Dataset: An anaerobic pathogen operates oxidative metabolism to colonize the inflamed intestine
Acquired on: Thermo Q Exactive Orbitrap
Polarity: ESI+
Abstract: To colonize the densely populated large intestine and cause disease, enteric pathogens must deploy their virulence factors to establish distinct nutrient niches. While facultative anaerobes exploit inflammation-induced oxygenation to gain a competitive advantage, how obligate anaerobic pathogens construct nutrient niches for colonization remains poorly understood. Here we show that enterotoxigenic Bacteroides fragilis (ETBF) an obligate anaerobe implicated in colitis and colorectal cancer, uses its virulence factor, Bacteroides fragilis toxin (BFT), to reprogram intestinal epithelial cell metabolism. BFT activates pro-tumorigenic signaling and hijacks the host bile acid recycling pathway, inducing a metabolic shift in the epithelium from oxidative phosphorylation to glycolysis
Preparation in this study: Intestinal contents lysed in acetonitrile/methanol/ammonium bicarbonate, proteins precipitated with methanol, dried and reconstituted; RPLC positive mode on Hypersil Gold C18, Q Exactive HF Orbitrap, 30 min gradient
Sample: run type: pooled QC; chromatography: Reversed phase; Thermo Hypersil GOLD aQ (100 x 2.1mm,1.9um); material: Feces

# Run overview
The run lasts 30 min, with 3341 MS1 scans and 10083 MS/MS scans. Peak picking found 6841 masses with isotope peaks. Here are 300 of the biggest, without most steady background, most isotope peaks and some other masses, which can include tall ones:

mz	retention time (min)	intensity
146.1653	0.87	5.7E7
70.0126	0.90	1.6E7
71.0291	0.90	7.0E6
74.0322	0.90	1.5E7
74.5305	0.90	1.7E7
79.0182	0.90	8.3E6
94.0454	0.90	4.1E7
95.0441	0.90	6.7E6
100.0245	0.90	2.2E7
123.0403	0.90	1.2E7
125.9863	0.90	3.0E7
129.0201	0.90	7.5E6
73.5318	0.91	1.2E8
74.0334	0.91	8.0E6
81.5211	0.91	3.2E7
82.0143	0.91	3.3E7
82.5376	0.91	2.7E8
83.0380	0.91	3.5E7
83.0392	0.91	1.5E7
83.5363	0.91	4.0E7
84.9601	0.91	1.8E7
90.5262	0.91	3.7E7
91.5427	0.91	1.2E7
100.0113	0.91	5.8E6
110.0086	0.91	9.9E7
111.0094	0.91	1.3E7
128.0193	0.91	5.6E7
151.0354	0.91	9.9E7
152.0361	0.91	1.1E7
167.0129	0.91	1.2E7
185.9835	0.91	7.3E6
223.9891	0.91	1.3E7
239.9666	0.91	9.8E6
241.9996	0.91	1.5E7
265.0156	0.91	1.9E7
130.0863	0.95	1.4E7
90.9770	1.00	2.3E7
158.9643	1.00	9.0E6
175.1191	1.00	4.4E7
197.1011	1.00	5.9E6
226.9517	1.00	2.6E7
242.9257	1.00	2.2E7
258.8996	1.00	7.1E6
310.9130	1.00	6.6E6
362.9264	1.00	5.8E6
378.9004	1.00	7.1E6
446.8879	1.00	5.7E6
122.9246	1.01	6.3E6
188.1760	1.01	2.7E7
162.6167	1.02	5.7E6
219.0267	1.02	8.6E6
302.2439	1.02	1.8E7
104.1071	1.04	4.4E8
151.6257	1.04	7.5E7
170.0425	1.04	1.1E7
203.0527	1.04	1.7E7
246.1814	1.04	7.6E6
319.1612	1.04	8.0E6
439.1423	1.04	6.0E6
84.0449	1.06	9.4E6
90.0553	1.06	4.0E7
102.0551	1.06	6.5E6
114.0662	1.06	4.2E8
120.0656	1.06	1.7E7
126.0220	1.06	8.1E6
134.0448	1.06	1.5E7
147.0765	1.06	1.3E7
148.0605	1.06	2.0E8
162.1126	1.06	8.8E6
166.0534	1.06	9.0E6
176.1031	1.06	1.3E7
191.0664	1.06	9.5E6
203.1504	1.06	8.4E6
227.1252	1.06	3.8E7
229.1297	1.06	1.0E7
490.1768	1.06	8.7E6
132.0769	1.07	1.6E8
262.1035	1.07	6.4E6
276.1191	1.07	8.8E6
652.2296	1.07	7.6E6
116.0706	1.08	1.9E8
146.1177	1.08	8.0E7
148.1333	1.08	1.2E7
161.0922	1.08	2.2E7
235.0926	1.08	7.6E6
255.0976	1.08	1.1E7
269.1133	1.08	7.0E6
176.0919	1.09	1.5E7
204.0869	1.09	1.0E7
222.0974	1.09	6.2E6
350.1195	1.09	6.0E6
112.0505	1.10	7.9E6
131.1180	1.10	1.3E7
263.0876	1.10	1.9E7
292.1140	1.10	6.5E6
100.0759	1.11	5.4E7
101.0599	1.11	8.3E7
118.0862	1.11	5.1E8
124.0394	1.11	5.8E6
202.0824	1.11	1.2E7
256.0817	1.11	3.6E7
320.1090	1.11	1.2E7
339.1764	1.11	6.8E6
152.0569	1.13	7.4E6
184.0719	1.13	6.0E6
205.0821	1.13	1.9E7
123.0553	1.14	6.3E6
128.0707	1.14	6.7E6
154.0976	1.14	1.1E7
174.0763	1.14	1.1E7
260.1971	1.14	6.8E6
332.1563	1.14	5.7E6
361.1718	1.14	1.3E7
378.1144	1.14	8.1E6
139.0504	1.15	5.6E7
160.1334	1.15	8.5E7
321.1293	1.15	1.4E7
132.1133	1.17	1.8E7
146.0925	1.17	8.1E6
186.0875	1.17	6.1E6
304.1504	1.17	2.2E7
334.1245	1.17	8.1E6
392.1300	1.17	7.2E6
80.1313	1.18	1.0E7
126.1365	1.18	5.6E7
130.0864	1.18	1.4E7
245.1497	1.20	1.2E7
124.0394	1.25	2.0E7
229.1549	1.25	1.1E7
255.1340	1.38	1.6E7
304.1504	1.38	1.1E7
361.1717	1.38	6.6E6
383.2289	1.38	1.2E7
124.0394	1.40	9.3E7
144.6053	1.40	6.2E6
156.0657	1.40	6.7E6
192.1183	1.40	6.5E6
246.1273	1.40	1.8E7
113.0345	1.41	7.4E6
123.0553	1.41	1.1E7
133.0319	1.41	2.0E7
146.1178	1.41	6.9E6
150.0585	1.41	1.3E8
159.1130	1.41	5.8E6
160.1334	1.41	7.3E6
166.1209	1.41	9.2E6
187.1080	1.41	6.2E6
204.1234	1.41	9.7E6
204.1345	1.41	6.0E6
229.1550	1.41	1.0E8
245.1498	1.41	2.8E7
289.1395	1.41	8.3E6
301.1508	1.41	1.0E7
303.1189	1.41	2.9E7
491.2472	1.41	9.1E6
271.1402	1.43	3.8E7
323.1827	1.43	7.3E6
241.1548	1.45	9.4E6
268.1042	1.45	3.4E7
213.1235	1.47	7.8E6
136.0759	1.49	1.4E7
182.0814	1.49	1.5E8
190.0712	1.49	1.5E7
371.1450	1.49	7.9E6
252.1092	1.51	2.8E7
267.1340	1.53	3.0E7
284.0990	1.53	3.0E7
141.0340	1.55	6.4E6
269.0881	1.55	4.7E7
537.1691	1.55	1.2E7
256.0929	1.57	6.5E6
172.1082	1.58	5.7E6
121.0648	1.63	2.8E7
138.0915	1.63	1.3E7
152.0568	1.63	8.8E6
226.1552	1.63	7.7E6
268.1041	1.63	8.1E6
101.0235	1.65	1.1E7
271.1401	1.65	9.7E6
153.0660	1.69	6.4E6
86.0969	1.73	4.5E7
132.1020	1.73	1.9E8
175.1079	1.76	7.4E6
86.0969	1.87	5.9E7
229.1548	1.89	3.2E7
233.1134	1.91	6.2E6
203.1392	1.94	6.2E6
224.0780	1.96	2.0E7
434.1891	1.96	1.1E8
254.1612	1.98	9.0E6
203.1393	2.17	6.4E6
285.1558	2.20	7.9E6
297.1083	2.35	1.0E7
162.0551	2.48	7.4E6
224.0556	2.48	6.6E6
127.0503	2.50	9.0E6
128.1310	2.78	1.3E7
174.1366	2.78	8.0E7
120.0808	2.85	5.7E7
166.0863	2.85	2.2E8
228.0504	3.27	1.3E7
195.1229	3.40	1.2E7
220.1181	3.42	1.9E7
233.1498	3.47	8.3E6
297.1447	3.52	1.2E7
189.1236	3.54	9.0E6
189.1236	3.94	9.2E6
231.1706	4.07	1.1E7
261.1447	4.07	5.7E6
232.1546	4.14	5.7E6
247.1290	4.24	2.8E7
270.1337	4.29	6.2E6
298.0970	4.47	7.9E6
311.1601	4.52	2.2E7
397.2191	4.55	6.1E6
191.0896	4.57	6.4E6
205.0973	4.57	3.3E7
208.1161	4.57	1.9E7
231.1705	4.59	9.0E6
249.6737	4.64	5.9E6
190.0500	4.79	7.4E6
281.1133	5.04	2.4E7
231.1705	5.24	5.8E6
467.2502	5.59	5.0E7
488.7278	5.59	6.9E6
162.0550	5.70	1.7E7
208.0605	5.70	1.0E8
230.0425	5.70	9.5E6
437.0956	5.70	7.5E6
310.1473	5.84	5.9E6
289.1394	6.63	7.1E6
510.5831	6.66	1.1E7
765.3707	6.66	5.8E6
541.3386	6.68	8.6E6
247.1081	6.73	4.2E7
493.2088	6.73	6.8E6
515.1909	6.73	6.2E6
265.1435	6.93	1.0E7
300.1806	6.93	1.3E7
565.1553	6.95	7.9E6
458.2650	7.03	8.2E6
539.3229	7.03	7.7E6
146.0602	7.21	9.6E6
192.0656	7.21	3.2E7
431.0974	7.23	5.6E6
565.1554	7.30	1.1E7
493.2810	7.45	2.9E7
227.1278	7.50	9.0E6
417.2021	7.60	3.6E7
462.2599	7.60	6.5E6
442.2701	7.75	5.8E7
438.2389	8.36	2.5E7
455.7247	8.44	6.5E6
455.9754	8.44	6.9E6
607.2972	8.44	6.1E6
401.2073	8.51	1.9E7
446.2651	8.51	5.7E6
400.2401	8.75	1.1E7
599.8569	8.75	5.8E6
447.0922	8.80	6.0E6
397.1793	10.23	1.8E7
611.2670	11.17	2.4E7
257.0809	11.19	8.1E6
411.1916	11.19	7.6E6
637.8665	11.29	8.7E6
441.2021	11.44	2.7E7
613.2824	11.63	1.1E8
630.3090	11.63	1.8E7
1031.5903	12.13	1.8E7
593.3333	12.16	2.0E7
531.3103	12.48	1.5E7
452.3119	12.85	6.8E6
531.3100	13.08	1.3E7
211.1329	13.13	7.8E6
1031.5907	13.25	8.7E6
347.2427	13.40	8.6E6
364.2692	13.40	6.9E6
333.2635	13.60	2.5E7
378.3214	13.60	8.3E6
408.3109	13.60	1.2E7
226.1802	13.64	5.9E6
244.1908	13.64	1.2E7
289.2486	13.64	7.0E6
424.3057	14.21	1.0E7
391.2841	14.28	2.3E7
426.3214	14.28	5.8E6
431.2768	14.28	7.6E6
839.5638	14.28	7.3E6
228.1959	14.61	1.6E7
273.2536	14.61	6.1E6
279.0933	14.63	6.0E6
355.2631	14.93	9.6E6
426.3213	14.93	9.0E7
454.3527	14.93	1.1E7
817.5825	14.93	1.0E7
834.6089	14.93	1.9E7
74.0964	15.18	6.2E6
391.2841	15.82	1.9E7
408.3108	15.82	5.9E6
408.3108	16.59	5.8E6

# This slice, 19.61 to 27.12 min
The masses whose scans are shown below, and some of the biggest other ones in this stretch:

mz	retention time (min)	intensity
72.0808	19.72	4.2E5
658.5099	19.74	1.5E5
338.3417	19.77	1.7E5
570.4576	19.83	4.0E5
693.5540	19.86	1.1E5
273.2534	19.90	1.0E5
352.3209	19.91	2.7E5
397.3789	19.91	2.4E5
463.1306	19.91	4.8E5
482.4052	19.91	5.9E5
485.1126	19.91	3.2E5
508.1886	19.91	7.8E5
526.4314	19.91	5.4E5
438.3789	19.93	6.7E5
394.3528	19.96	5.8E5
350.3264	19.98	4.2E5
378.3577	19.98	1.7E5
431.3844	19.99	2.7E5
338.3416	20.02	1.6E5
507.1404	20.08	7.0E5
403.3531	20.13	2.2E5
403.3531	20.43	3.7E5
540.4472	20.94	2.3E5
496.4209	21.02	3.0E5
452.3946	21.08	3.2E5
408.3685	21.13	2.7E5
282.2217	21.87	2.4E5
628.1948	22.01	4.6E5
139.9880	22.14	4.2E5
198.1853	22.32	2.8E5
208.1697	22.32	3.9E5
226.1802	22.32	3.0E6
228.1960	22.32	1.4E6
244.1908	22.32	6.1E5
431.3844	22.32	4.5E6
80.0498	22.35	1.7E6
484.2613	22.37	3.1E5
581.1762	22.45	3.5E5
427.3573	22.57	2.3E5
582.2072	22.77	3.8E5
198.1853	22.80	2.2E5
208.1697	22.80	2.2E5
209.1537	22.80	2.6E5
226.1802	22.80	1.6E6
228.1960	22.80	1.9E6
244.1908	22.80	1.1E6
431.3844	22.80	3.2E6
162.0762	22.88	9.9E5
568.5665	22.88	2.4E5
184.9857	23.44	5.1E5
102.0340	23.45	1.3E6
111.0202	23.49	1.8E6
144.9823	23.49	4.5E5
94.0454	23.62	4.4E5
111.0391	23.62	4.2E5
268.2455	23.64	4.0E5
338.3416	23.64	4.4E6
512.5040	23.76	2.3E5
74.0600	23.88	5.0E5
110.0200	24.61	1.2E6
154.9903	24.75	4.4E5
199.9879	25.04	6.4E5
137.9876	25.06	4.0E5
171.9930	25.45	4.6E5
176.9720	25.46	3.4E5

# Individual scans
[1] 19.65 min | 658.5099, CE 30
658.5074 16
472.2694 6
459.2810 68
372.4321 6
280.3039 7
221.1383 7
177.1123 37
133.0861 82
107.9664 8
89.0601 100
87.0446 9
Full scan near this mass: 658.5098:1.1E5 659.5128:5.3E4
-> Ion C33H72NO11+, likely [M+NH4]+ of C33H68O11; structure open. Likely class: Organooxygen compounds.
Annotated peaks: m/z 87.0446 C4H7O2+; m/z 89.0601 C4H9O2+; m/z 133.0861 C6H13O3+; m/z 177.1123 C8H17O4+; m/z 221.1383 C10H21O5+; m/z 459.2810 C20H43O11+ loss of C13H29N; m/z 658.5074 C33H72NO11+ precursor
Chance of each structure for C33H68O11 [M+NH4]+: C13-Alcohol-10-ethoxylate, CCCCCCCCCCCCCOCCOCCOCCOCCOCCOCCOCCOCCOCCOCCO, p=23%; CCCCCCCCCCCC(C)OCCOCCOCCOCCOCCOCCOCCOCCOCCOCCO, p=20%; CC(C)CCCCCCCCCCOCCOCCOCCOCCOCCOCCOCCOCCOCCOCCO, p=5%; other, p=52%

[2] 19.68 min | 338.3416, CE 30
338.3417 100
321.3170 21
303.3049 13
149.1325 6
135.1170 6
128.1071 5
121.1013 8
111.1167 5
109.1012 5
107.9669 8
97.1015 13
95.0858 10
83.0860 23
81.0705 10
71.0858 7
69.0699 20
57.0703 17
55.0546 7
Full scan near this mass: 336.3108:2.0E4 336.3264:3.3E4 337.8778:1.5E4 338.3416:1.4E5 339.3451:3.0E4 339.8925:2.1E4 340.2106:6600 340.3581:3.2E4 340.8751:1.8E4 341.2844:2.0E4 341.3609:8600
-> A weak lead: FA 22:1 amide, C22H43NO, [M+H]+.
Annotated peaks: m/z 55.0546 C4H7+; m/z 57.0703 C4H9+; m/z 69.0699 C5H9+; m/z 71.0858 C5H11+; m/z 81.0705 C6H9+; m/z 83.0860 C6H11+; m/z 95.0858 C7H11+; m/z 97.1015 C7H13+; m/z 109.1012 C8H13+; m/z 111.1167 C8H15+; m/z 121.1013 C9H13+; m/z 128.1071 C7H14NO+; m/z 135.1170 C10H15+; m/z 149.1325 C11H17+; m/z 303.3049 C22H39+ loss of H2O + NH3; m/z 338.3417 C22H44NO+ precursor

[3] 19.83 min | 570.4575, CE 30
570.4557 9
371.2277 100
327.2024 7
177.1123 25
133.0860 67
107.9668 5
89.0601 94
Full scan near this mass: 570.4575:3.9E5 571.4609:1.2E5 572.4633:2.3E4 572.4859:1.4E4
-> Ion C29H64NO9+, likely [M+NH4]+ of C29H60O9; structure open. Likely class: Organooxygen compounds.
Annotated peaks: m/z 89.0601 C4H9O2+; m/z 133.0860 C6H13O3+; m/z 177.1123 C8H17O4+; m/z 327.2024 C14H31O8+; m/z 371.2277 C16H35O9+ loss of C13H29N; m/z 570.4557 C29H64NO9+ precursor
Chance of each structure for C29H60O9 [M+NH4]+: CCCCCCCCCCCC(C)OCCOCCOCCOCCOCCOCCOCCOCCO, p=26%; CCCCCCCCCCCCCOCCOCCOCCOCCOCCOCCOCCOCCO, p=14%; CCCCCCCCCCC(CC)OCCOCCOCCOCCOCCOCCOCCOCCO (in silico), p=4%; CCCCCCC(CCCCCC)OCCOCCOCCOCCOCCOCCOCCOCCO (in silico), p=3%; other, p=53%

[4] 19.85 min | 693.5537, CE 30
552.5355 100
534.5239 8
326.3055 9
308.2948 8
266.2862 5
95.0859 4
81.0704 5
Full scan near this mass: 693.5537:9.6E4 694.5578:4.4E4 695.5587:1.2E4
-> Ion C37H78N2O7P+, likely [M+H]+ of C37H77N2O7P; structure open. Likely class: Organic phosphoric acids and derivatives.
Annotated peaks: m/z 81.0704 C6H9+; m/z 95.0859 C7H11+; m/z 308.2948 C20H38NO+; m/z 326.3055 C20H40NO2+; m/z 534.5239 C35H68NO2+; m/z 552.5355 C35H70NO3+ loss of C2H8NO4P

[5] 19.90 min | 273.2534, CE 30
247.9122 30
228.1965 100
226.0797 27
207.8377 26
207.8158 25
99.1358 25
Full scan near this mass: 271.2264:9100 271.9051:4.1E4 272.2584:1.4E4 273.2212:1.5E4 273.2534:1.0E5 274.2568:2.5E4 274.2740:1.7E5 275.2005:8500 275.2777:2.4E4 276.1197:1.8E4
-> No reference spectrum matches. Candidate ion formulas, none certain: C15H33N2O2+ 0.13. Neutral losses: C2H7N to 228.1965.

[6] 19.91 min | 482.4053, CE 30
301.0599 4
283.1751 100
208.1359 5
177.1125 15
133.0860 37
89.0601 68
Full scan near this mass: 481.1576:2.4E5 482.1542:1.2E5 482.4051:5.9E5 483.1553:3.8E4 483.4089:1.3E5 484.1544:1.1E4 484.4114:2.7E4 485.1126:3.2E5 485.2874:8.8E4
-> Ion C25H56NO7+, likely [M+NH4]+ of C25H52O7; structure open. Likely class: Organooxygen compounds.
Annotated peaks: m/z 283.1751 C12H27O7+ loss of C13H29N
Chance of each structure for C25H52O7 [M+NH4]+: CCCCCCCCCCCCCOCCOCCOCCOCCOCCOCCO, p=28%; CCCCCCCCCCCC(C)OCCOCCOCCOCCOCCOCCO (in silico), p=6%; other, p=66%

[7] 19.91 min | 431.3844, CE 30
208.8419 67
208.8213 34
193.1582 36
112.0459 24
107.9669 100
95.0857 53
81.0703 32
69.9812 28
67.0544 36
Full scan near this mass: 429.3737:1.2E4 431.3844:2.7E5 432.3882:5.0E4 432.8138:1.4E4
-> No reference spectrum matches. No formula scored well. Fragments with one fitting formula: 95.0857 C7H11+, 81.0703 C6H9+, 67.0544 C5H7+.

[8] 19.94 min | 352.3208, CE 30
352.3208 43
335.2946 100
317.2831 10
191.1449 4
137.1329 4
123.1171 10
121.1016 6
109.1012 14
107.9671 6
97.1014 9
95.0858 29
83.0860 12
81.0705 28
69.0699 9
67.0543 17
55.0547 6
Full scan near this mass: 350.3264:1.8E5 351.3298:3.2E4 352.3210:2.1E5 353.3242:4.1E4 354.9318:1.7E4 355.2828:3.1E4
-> Composition C22H42NO2+; not identified further. Likely class: Fatty Acyls.
Annotated peaks: m/z 55.0547 C4H7+; m/z 67.0543 C5H7+; m/z 69.0699 C5H9+; m/z 81.0705 C6H9+; m/z 83.0860 C6H11+; m/z 95.0858 C7H11+; m/z 97.1014 C7H13+; m/z 109.1012 C8H13+; m/z 121.1016 C9H13+; m/z 123.1171 C9H15+; m/z 137.1329 C10H17+; m/z 335.2946 C22H39O2+ loss of NH3; m/z 352.3208 C22H42NO2+ precursor

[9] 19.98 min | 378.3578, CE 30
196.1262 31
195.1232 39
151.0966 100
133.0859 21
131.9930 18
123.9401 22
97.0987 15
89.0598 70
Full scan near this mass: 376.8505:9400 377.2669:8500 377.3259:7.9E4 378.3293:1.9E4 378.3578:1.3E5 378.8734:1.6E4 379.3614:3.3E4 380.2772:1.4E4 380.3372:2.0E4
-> Tentative composition C21H48NO4+.
Annotated peaks: m/z 151.0966 C6H15O4+
Chance of each structure for C21H44O4 [M+NH4]+: 2-[2-(2-pentadecoxyethoxy)ethoxy]ethanol, CCCCCCCCCCCCCCCOCCOCCOCCO, p=47%; other, p=53%

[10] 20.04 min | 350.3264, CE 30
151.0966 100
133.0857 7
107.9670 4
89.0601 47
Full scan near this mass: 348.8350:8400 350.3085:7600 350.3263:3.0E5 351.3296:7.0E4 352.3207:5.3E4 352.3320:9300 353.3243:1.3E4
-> Ion C19H44NO4+, likely [M+NH4]+ of C19H40O4; structure open. Likely class: Organooxygen compounds.
Annotated peaks: m/z 151.0966 C6H15O4+ loss of C13H29N
Chance of each structure for C19H40O4 [M+NH4]+: 2-[2-(2-tridecoxyethoxy)ethoxy]ethanol, CCCCCCCCCCCCCOCCOCCOCCO, p=50%; 2-[2-(2-tridecan-2-yloxyethoxy)ethoxy]ethanol, CCCCCCCCCCCC(C)OCCOCCOCCO, p=9%; other, p=41%

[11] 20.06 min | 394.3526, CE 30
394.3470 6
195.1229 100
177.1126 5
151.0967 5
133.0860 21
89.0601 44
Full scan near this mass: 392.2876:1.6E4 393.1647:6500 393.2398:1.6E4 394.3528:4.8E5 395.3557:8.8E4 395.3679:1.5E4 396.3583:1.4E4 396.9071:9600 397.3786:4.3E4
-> Ion C21H48NO5+, likely [M+NH4]+ of C21H44O5; structure open. Likely class: Organooxygen compounds.
Annotated peaks: m/z 151.0967 C6H15O4+; m/z 195.1229 C8H19O5+ loss of C13H29N
Chance of each structure for C21H44O5 [M+NH4]+: 2-[2-[2-(2-tridecoxyethoxy)ethoxy]ethoxy]ethanol, CCCCCCCCCCCCCOCCOCCOCCOCCO, p=13%; 2-[2-[2-(2-tridecan-7-yloxyethoxy)ethoxy]ethoxy]ethanol, CCCCCCC(CCCCCC)OCCOCCOCCOCCO, p=6%; CCCCCCCCCCCC(C)OCCOCCOCCOCCO (in silico), p=4%; other, p=77%

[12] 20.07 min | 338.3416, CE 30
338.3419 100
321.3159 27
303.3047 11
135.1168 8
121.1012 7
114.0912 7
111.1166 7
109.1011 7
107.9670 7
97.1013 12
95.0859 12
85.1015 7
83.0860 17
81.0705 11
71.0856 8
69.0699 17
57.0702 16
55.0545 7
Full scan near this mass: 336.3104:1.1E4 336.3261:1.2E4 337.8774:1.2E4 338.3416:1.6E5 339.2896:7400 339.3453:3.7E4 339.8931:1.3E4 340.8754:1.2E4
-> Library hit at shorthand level: FA 22:1 amide | C22H43NO | [M+H]+.
Annotated peaks: m/z 55.0545 C4H7+; m/z 57.0702 C4H9+; m/z 69.0699 C5H9+; m/z 71.0856 C5H11+; m/z 81.0705 C6H9+; m/z 83.0860 C6H11+; m/z 95.0859 C7H11+; m/z 97.1013 C7H13+; m/z 109.1011 C8H13+; m/z 111.1166 C8H15+; m/z 114.0912 C6H12NO+; m/z 121.1012 C9H13+; m/z 135.1168 C10H15+; m/z 303.3047 C22H39+ loss of H2O + NH3; m/z 321.3159 C22H41O+ loss of NH3; m/z 338.3419 C22H44NO+ precursor

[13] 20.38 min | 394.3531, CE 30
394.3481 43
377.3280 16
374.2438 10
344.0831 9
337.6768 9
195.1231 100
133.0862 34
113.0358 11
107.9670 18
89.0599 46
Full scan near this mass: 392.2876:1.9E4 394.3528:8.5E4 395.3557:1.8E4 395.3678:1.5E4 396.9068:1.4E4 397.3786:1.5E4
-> Ion C21H48NO5+, likely [M+NH4]+ of C21H44O5; structure open. Likely class: Organooxygen compounds.
Annotated peaks: m/z 195.1231 C8H19O5+ loss of C13H29N
Chance of each structure for C21H44O5 [M+NH4]+: 2-[2-[2-(2-tridecoxyethoxy)ethoxy]ethoxy]ethanol, CCCCCCCCCCCCCOCCOCCOCCOCCO, p=13%; 2-[2-[2-(2-tridecan-7-yloxyethoxy)ethoxy]ethoxy]ethanol, CCCCCCC(CCCCCC)OCCOCCOCCOCCO, p=6%; CCCCCCCCCCCC(C)OCCOCCOCCOCCO (in silico), p=4%; other, p=77%

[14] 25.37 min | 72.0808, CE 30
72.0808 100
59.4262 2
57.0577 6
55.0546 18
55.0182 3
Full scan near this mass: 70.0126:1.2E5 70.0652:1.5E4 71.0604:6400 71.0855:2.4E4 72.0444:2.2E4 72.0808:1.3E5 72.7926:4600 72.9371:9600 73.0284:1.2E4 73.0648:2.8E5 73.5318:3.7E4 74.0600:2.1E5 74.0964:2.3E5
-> Ion C4H10N+, likely [M+H]+ of C4H9N; structure open.
Annotated peaks: m/z 55.0546 C4H7+ loss of NH3; m/z 72.0808 C4H10N+ precursor
Chance of each structure for C4H9N [M+H]+: Pyrrolidine, C1CCNC1, p=35%; butan-2-imine, CCC(C)=N, p=4%; other, p=61%

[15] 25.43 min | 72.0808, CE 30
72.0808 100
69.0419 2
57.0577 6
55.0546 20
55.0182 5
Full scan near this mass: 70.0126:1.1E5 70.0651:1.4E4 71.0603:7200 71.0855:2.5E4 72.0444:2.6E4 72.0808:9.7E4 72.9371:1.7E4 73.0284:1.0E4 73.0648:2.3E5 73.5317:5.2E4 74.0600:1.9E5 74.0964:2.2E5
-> Composition C4H10N+; not identified further.
Annotated peaks: m/z 55.0546 C4H7+ loss of NH3; m/z 72.0808 C4H10N+ precursor

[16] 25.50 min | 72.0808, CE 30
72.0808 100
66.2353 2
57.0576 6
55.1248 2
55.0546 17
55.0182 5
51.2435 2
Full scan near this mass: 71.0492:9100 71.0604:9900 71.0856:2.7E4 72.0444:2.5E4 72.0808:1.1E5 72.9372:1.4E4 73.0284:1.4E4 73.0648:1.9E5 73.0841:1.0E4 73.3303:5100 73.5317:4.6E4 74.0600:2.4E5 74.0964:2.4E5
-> Ion C4H10N+, likely [M+H]+ of C4H9N; structure open.
Annotated peaks: m/z 55.0546 C4H7+ loss of NH3; m/z 72.0808 C4H10N+ precursor
Chance of each structure for C4H9N [M+H]+: Pyrrolidine, C1CCNC1, p=35%; butan-2-imine, CCC(C)=N, p=4%; other, p=61%

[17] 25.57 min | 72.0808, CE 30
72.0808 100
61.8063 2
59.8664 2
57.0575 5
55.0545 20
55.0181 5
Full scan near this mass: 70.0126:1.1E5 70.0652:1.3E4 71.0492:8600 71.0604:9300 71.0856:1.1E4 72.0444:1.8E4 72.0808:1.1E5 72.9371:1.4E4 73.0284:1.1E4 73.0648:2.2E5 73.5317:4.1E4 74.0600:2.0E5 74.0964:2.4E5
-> Composition C4H10N+; not identified further.
Annotated peaks: m/z 55.0545 C4H7+ loss of NH3; m/z 72.0808 C4H10N+ precursor

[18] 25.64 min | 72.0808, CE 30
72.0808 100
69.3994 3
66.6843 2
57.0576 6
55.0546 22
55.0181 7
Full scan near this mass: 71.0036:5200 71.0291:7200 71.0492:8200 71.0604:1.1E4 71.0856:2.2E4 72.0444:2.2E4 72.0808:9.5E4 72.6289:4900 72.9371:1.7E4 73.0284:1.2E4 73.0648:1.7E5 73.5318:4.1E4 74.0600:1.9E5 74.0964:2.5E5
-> Composition C4H10N+; not identified further.
Annotated peaks: m/z 55.0546 C4H7+ loss of NH3; m/z 72.0808 C4H10N+ precursor

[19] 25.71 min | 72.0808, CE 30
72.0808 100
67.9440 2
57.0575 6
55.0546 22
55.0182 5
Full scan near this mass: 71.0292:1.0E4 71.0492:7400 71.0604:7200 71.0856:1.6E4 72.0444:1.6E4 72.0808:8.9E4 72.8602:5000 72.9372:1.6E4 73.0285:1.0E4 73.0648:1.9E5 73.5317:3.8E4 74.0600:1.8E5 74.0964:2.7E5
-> Composition C4H10N+; not identified further.
Annotated peaks: m/z 55.0546 C4H7+ loss of NH3; m/z 72.0808 C4H10N+ precursor

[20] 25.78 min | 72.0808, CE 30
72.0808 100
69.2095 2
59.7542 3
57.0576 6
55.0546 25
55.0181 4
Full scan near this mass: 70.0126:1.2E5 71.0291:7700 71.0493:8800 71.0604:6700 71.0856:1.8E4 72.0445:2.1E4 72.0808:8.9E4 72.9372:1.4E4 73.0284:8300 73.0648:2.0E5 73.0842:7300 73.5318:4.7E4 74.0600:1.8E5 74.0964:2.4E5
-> Composition C4H10N+; not identified further.
Annotated peaks: m/z 55.0546 C4H7+ loss of NH3; m/z 72.0808 C4H10N+ precursor

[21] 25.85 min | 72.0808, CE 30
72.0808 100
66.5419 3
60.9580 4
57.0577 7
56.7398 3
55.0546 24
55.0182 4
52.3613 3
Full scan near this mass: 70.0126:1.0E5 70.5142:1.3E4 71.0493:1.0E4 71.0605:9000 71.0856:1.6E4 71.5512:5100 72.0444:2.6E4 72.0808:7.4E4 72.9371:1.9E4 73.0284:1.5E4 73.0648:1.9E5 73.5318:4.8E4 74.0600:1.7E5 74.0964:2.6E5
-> Composition C4H10N+; not identified further.
Annotated peaks: m/z 55.0546 C4H7+ loss of NH3; m/z 72.0808 C4H10N+ precursor

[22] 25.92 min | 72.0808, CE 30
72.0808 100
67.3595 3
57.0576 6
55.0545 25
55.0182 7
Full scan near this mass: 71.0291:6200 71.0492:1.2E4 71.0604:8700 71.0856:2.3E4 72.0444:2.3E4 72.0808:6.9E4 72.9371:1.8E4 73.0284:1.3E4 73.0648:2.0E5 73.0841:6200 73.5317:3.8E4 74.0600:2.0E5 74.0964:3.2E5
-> Composition C4H10N+; not identified further.
Annotated peaks: m/z 55.0545 C4H7+ loss of NH3; m/z 72.0808 C4H10N+ precursor

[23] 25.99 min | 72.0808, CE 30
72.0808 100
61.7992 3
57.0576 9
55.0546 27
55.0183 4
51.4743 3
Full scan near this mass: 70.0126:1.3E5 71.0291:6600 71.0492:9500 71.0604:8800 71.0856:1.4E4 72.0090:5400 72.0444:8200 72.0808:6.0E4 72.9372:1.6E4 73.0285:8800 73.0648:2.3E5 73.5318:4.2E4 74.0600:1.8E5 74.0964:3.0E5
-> Ion C4H10N+, likely [M+H]+ of C4H9N; structure open.
Annotated peaks: m/z 55.0546 C4H7+ loss of NH3; m/z 72.0808 C4H10N+ precursor
Chance of each structure for C4H9N [M+H]+: Pyrrolidine, C1CCNC1, p=35%; butan-2-imine, CCC(C)=N, p=4%; other, p=61%

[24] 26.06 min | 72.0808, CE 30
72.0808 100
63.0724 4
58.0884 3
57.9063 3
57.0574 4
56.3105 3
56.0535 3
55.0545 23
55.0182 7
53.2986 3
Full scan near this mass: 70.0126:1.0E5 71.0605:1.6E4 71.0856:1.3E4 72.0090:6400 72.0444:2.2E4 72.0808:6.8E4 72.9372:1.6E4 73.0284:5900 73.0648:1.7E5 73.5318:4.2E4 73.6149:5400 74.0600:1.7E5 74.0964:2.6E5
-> Composition C4H10N+; not identified further. A better scan would help confirm this.

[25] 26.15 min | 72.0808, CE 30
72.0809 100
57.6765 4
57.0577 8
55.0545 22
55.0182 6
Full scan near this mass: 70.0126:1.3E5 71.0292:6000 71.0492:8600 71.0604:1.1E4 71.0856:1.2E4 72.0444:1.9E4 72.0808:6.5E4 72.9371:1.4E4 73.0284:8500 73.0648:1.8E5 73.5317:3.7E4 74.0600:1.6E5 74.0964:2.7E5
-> Ion C4H10N+, likely [M+H]+ of C4H9N; structure open.
Annotated peaks: m/z 55.0545 C4H7+ loss of NH3; m/z 72.0809 C4H10N+ precursor
Chance of each structure for C4H9N [M+H]+: Pyrrolidine, C1CCNC1, p=35%; butan-2-imine, CCC(C)=N, p=4%; other, p=61%

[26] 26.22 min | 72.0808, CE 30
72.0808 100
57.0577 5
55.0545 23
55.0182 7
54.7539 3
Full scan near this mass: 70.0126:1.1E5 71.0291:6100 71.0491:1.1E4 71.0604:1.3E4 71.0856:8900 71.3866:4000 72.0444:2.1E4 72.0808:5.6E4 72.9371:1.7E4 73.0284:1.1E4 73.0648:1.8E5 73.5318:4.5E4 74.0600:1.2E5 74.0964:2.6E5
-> Composition C4H10N+; not identified further.
Annotated peaks: m/z 55.0545 C4H7+ loss of NH3; m/z 72.0808 C4H10N+ precursor

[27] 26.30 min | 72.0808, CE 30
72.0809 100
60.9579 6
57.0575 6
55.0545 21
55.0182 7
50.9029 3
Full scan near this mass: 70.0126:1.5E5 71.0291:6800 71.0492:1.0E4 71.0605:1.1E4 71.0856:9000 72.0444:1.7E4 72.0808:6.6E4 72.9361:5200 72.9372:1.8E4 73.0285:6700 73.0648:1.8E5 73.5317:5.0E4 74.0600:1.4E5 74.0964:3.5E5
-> Composition C4H10N+; not identified further.

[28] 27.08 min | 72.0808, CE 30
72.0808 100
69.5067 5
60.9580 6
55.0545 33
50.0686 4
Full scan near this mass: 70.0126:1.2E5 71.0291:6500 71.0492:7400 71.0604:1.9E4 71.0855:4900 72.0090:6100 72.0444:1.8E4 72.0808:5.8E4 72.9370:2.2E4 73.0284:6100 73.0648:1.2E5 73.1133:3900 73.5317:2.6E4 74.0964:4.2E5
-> Composition C4H10N+; not identified further.
Annotated peaks: m/z 55.0545 C4H7+ loss of NH3; m/z 72.0808 C4H10N+ precursor

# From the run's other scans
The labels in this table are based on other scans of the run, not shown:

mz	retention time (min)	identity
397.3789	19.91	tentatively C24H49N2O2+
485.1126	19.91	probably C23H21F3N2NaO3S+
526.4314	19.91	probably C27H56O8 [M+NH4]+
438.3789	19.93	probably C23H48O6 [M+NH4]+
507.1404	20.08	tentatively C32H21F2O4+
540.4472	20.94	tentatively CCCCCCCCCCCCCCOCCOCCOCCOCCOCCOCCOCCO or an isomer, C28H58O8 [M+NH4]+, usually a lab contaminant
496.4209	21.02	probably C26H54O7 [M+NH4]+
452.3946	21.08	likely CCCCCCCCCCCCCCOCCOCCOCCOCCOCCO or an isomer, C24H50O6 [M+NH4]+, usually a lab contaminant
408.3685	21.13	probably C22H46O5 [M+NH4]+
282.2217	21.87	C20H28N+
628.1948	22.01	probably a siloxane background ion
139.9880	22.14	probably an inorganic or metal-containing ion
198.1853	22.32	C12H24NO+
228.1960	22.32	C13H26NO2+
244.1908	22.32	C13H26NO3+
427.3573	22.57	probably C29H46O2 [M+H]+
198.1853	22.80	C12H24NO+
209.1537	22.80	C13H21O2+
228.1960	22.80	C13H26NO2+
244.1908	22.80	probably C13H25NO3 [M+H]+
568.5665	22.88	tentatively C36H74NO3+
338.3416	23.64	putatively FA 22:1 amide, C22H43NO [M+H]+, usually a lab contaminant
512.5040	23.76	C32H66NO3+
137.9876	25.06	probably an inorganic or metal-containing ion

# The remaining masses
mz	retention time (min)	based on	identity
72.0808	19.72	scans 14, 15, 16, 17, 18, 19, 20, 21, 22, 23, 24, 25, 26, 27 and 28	probably C4H9N [M+H]+
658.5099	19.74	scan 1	probably C33H68O11 [M+NH4]+
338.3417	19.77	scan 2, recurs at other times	tentatively FA 22:1 amide, C22H43NO [M+H]+, usually a lab contaminant (perhaps background, or a peak's tail)
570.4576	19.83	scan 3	probably C29H60O9 [M+NH4]+
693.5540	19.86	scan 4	probably C37H77N2O7P [M+H]+
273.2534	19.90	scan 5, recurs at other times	not assigned (perhaps background, or a peak's tail)
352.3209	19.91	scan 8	C22H42NO2+
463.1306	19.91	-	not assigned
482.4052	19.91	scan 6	probably C25H52O7 [M+NH4]+
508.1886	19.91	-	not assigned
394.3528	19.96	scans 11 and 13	probably C21H44O5 [M+NH4]+
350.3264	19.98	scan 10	probably C19H40O4 [M+NH4]+
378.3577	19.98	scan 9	tentatively C21H48NO4+
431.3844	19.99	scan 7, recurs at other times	not assigned (perhaps background, or a peak's tail)
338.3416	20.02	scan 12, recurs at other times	putatively FA 22:1 amide, C22H43NO [M+H]+, usually a lab contaminant (perhaps background, or a peak's tail)
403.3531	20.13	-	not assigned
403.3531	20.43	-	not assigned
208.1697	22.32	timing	probably [M+H-2H2O]+ of the molecule that gives 244.1908 (C13H25NO3)
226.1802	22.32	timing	probably [M+H-H2O]+ of the molecule that gives 244.1908 (C13H25NO3)
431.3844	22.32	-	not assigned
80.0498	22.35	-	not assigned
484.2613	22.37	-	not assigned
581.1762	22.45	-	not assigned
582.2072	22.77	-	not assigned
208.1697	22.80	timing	probably [M+H-2H2O]+ of the molecule that gives 244.1908 (C13H25NO3)
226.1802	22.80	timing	probably [M+H-H2O]+ of the molecule that gives 244.1908 (C13H25NO3)
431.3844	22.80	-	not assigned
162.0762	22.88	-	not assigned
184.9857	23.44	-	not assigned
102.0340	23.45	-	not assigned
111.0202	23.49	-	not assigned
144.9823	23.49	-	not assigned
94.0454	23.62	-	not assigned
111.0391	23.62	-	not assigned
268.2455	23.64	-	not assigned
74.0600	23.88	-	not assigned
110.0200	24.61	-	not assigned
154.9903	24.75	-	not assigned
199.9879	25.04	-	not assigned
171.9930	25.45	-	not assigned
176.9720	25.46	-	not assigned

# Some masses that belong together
- At 22.32 min, 3 masses probably come from one molecule, C13H25NO3: 244.1908 [M+H]+, 226.1802 [M+H-H2O]+ and 208.1697 [M+H-2H2O]+.
- At 22.80 min, 3 masses probably come from one molecule, C13H25NO3: 244.1908 [M+H]+, 226.1802 [M+H-H2O]+ and 208.1697 [M+H-2H2O]+.